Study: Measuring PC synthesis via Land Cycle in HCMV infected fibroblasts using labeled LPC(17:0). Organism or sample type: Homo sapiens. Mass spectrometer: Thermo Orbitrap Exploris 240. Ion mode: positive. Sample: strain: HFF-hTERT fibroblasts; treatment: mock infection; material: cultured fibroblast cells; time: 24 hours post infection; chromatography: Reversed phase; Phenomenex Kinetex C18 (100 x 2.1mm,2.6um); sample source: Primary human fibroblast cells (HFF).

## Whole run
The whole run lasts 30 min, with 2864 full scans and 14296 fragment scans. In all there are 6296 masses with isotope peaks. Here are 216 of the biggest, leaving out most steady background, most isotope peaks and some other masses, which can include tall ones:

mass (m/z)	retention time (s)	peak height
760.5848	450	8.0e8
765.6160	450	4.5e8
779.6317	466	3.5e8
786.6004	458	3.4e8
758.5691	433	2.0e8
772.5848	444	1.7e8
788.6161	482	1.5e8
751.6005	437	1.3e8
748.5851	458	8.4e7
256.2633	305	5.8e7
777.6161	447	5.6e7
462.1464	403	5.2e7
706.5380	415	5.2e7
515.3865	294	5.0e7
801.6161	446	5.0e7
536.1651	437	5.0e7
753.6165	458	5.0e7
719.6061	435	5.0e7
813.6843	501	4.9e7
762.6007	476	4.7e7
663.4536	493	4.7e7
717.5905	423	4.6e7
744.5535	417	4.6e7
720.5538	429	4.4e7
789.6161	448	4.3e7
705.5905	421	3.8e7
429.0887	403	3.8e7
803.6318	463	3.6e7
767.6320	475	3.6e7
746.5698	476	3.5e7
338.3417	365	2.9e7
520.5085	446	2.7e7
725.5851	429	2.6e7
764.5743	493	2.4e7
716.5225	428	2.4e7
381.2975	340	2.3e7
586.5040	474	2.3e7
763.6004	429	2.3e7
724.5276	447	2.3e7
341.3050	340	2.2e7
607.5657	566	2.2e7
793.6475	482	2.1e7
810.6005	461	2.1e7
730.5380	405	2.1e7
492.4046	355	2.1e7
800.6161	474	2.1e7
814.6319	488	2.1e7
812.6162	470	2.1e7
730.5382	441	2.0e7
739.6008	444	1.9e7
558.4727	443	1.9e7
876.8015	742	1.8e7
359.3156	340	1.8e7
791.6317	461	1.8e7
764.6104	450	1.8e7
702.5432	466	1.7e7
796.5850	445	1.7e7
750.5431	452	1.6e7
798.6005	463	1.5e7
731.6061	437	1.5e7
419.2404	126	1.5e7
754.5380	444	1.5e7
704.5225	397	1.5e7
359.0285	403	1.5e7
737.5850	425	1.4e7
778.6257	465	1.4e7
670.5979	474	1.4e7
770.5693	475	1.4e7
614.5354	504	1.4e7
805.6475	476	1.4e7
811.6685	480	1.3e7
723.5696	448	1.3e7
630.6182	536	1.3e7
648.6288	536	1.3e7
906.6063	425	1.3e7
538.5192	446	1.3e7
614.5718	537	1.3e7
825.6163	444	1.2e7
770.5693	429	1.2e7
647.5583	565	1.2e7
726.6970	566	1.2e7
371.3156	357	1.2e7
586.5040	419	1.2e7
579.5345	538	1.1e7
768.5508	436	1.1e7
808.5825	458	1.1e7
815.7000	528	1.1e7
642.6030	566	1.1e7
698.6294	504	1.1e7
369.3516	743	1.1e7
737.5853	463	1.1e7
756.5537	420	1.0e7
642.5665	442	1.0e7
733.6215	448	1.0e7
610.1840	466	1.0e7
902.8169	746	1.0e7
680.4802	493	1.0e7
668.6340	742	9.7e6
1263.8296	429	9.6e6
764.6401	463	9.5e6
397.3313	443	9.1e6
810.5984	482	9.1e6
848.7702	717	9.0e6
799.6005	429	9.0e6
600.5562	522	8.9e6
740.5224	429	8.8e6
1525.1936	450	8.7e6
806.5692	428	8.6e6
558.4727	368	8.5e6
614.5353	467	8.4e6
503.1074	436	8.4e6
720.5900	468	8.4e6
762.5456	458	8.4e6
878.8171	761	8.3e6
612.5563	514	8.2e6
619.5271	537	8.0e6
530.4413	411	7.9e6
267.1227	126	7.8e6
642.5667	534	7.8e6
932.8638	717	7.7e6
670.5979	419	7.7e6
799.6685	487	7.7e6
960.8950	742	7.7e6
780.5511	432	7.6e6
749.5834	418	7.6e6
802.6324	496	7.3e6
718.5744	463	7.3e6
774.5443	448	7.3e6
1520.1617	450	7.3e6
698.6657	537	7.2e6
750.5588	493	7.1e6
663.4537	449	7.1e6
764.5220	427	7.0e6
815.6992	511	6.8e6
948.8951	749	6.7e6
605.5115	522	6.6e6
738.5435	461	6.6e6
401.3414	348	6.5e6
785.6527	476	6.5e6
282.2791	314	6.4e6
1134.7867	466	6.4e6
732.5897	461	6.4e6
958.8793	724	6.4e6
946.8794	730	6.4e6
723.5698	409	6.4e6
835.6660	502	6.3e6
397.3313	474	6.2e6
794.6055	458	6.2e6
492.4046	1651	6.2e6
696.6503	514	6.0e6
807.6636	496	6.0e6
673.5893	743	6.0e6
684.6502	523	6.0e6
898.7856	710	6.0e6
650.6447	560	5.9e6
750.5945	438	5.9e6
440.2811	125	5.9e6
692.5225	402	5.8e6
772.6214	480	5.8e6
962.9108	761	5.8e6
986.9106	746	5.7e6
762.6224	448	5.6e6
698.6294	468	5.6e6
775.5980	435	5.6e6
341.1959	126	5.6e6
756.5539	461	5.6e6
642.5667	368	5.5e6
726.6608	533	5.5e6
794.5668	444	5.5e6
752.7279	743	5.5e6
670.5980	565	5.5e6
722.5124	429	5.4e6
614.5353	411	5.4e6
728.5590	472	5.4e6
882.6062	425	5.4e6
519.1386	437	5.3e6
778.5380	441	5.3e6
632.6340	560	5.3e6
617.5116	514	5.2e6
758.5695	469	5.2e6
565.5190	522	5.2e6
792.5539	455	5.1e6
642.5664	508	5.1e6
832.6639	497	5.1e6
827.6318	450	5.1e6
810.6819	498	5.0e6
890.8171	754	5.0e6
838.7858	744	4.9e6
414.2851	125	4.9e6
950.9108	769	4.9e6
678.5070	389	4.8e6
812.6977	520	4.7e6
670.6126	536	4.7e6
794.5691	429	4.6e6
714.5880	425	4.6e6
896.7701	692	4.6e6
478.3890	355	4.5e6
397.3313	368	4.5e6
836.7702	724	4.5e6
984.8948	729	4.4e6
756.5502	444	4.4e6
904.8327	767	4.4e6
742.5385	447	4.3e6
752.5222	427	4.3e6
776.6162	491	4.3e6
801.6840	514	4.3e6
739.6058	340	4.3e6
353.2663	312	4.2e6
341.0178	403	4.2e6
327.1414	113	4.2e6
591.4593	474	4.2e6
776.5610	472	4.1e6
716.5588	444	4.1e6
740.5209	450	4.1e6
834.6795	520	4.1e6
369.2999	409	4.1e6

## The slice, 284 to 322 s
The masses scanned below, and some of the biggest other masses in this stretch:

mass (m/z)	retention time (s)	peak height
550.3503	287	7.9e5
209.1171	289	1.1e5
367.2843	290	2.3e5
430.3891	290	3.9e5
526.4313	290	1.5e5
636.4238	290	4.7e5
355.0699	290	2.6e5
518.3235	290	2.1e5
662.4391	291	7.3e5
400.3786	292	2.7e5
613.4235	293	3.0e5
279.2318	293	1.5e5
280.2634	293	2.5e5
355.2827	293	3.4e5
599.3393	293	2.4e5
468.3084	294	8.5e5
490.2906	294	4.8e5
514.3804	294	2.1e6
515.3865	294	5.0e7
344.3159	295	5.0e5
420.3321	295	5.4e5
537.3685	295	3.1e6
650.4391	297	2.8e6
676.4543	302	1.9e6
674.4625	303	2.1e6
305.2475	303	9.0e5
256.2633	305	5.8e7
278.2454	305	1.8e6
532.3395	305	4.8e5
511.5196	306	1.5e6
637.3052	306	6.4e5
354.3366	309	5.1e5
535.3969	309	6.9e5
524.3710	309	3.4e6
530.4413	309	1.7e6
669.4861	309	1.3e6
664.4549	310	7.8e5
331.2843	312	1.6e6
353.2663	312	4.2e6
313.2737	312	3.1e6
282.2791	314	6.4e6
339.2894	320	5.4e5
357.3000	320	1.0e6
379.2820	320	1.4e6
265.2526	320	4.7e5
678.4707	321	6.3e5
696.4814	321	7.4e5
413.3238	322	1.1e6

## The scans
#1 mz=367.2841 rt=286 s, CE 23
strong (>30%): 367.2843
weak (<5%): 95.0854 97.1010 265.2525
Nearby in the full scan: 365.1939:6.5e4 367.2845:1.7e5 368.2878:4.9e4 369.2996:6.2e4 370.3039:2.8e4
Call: Ion formula C22H39O4+; adduct and structure open. Estimated probability 0.94.
Peak formulas, by exact mass:
- 95.0854 C7H11+
- 97.1010 C7H13+
- 265.2525 C18H33O+ loss of C4H6O3
- 367.2843 C22H39O4+ precursor

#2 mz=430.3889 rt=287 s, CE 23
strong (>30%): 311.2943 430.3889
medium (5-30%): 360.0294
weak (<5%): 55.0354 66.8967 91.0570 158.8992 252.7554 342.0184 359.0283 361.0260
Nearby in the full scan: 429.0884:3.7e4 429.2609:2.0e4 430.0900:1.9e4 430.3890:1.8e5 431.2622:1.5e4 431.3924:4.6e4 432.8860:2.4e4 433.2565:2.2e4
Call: Ion formula probably C25H52NO4+. Estimated probability 0.71.
Peak formulas, by exact mass:
- 311.2943 C20H39O2+ loss of C5H13NO2
- 430.3889 C25H52NO4+ precursor

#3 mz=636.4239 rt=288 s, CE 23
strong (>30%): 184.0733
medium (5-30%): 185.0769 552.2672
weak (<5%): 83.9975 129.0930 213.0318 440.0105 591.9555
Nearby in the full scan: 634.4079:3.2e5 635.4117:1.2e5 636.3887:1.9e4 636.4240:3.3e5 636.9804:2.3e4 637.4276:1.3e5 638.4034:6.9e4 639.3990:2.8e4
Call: Ion formula probably C32H63NO9P+. Estimated probability 0.60. Likely class: Glycerophospholipids.
Peak formulas, by exact mass:
- 184.0733 C5H15NO4P+

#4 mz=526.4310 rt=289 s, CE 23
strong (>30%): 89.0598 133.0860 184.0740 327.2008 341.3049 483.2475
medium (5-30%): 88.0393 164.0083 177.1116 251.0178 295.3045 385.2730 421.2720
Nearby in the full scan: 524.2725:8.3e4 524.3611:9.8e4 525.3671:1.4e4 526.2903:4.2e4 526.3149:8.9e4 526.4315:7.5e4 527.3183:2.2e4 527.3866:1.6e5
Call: No formula scored well. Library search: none. The spectrum may be mixed.

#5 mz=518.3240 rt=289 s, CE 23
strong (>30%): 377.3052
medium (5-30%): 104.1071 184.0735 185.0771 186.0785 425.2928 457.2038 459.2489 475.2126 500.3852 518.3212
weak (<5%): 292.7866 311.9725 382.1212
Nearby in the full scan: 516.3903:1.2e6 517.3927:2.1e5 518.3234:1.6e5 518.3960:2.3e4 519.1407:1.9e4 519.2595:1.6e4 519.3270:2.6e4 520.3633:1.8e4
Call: Ion formula probably C26H49NO7P+. Estimated probability 0.66. Likely class: Glycerophospholipids.
Peak formulas, by exact mass:
- 104.1071 C5H14NO+
- 184.0735 C5H15NO4P+
- 377.3052 C24H41O3+ loss of C2H8NO4P
- 518.3212 C26H49NO7P+ precursor

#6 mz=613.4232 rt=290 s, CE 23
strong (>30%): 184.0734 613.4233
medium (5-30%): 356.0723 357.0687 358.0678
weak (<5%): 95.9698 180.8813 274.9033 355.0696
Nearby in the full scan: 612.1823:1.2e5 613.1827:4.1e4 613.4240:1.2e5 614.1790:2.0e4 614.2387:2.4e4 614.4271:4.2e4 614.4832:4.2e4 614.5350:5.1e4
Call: Tentative formulas, best first: C34H62O7P+ 0.22. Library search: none.

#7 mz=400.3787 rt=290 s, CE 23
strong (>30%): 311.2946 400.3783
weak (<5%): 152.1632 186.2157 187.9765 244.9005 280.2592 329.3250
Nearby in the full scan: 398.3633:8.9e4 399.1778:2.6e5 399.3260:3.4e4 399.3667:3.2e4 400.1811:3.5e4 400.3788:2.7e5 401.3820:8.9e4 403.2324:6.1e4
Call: Ion formula probably C24H50NO3+. Estimated probability 0.86.
Chance of each structure for C24H50NO3 [M]+:
- 2-hydroxyethyl-dimethyl-(2-octadecanoyloxyethyl)azanium, CCCCCCCCCCCCCCCCCC(=O)OCC[N+](C)(C)CCO (0.12)
- other (0.88)
Peak formulas, by exact mass:
- 311.2946 C20H39O2+ loss of C4H11NO
- 400.3783 C24H50NO3+ precursor

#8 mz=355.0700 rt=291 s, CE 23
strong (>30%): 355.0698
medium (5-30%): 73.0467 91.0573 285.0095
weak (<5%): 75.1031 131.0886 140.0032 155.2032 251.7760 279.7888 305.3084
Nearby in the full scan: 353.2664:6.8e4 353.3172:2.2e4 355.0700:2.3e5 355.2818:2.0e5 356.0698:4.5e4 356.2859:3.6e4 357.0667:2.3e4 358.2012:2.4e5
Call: Reads as siloxane background ion. Estimated probability 0.95.

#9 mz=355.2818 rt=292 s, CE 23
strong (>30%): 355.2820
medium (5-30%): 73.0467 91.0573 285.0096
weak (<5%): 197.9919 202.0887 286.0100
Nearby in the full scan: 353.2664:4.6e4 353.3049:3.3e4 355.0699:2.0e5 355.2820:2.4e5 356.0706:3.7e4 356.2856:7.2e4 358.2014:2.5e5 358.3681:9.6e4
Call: Reads as siloxane background ion. Estimated probability 0.95.

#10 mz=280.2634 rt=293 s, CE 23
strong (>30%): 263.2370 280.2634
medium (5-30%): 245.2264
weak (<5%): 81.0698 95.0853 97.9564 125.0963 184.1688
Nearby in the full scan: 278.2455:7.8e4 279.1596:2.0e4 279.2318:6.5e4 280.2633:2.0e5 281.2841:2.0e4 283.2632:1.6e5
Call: Tentatively the lipid FA 18:2 amide (C18H33NO, [M+H]+). Estimated probability 0.61.
Peak formulas, by exact mass:
- 81.0698 C6H9+ loss of C12H25NO
- 95.0853 C7H11+ loss of C11H23NO
- 125.0963 C8H13O+ loss of C10H21N
- 184.1688 C11H22NO+ loss of C7H12
- 245.2264 C18H29+ loss of H2O + NH3
- 263.2370 C18H31O+ loss of NH3
- 280.2634 C18H34NO+ precursor

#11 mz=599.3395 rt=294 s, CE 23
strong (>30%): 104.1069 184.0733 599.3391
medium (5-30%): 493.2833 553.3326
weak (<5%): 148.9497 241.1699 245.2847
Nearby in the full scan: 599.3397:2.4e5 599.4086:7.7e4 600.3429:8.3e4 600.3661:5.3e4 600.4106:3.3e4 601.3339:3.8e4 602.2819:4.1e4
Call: Neutral losses: CH2O2 to 553.3326. No formula scored well. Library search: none.

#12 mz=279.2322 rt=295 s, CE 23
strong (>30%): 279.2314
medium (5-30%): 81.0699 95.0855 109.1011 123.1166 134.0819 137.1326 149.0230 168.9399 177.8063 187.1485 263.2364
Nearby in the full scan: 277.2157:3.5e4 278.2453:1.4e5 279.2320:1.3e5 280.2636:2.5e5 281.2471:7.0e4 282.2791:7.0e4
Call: Ion formula C18H31O2+; adduct and structure open. Estimated probability 0.99.
Peak formulas, by exact mass:
- 81.0699 C6H9+ loss of C12H22O2
- 95.0855 C7H11+ loss of C11H20O2
- 109.1011 C8H13+ loss of C10H18O2
- 123.1166 C9H15+ loss of C9H16O2
- 137.1326 C10H17+ loss of C8H14O2
- 279.2314 C18H31O2+ precursor

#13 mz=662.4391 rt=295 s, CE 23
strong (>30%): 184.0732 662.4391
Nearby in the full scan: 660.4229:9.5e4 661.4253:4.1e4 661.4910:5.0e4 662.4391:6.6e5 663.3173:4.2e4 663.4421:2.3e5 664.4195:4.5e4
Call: Tentatively the lipid PS O-28:2 (C34H64NO9P, [M+H]+). Estimated probability 0.54.
Peak formulas, by exact mass:
- 184.0732 C5H15NO4P+
- 662.4391 C34H65NO9P+ precursor

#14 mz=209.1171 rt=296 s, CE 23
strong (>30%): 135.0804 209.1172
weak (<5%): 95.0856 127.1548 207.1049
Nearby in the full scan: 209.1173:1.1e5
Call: C12H17O3+; most likely C12H16O3 as [M+H]+. No structure assigned. Estimated probability 0.70.
Peak formulas, by exact mass:
- 135.0804 C9H11O+ loss of C3H6O2
- 209.1172 C12H17O3+ precursor

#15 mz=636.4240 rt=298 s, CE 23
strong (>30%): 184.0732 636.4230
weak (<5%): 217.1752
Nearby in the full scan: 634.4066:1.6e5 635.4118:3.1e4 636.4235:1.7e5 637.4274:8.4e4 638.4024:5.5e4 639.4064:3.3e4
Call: Ion formula probably C32H63NO9P+. A better scan would help confirm this. Estimated probability 0.72.
Peak formulas, by exact mass:
- 184.0732 C5H15NO4P+
- 636.4230 C32H63NO9P+ precursor

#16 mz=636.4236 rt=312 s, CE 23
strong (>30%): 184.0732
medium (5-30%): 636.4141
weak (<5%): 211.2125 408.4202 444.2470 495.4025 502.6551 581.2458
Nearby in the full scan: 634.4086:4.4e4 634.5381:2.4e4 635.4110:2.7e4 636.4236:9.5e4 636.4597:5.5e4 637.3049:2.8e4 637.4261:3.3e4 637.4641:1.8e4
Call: Ion formula probably C32H63NO9P+. Estimated probability 0.79.
Peak formulas, by exact mass:
- 184.0732 C5H15NO4P+

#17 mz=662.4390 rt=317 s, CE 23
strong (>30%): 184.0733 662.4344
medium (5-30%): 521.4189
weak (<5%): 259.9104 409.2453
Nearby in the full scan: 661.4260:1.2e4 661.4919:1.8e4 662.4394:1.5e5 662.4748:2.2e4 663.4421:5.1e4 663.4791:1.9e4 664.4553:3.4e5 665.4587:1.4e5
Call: Ion formula probably C34H65NO9P+. Estimated probability 0.63.
Peak formulas, by exact mass:
- 184.0733 C5H15NO4P+
- 521.4189 C32H57O5+ loss of C2H8NO4P
- 662.4344 C34H65NO9P+ precursor

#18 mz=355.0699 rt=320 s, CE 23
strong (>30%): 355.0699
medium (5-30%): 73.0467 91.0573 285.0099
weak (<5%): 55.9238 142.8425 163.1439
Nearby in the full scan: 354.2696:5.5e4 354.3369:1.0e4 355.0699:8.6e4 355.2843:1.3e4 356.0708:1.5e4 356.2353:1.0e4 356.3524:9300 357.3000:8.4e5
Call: Reads as siloxane background ion. Estimated probability 0.95.

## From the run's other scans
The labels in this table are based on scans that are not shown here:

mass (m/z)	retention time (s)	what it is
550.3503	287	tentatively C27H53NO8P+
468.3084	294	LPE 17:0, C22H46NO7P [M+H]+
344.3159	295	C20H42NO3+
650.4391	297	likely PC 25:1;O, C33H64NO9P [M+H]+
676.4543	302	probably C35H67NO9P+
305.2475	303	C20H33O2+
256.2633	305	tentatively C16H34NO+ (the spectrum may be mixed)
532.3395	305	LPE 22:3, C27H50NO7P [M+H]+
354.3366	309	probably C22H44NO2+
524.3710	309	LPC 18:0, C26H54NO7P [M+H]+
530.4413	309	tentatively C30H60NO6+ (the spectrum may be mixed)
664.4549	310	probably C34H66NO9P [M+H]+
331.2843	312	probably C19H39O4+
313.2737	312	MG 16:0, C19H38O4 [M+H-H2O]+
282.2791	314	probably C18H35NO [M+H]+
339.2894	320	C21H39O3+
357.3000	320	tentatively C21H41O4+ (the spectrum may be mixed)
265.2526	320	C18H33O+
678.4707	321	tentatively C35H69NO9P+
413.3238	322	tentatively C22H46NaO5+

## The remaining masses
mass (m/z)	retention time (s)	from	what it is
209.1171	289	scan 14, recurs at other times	probably C12H16O3 [M+H]+ (perhaps background, or a peak's tail)
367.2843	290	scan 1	C22H39O4+
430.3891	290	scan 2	tentatively C25H52NO4+
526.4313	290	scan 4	unknown
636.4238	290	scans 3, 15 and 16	tentatively C32H63NO9P+
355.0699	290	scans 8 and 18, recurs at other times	probably a siloxane background ion (perhaps background, or a peak's tail)
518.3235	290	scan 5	tentatively C26H49NO7P+
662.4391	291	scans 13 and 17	tentatively PS O-28:2, C34H64NO9P [M+H]+
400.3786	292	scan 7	tentatively C24H50NO3+
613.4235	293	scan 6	unknown
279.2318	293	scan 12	C18H31O2+
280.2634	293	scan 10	tentatively FA 18:2 amide, C18H33NO [M+H]+
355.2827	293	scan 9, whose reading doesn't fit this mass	unknown
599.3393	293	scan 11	unknown
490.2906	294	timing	probably [M+Na]+ of the molecule that gives 468.3084 (LPE 17:0)
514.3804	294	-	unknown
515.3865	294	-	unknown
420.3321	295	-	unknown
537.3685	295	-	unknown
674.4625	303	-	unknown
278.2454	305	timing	probably [M+Na]+ of the molecule that gives 256.2633 (tentatively C16H33NO)
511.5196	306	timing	probably [2M+H]+ of the molecule that gives 256.2633 (tentatively C16H33NO)
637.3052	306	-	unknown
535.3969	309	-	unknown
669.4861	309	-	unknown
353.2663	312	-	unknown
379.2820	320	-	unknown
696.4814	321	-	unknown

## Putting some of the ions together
- At 294 s, 2 masses probably come from one molecule, LPE 17:0 (C22H46NO7P): 468.3084 [M+H]+ and 490.2906 [M+Na]+.
- At 305 s, 3 masses probably come from one molecule, C16H33NO: 256.2633 [M+H]+, 278.2454 [M+Na]+ and 511.5196 [2M+H]+.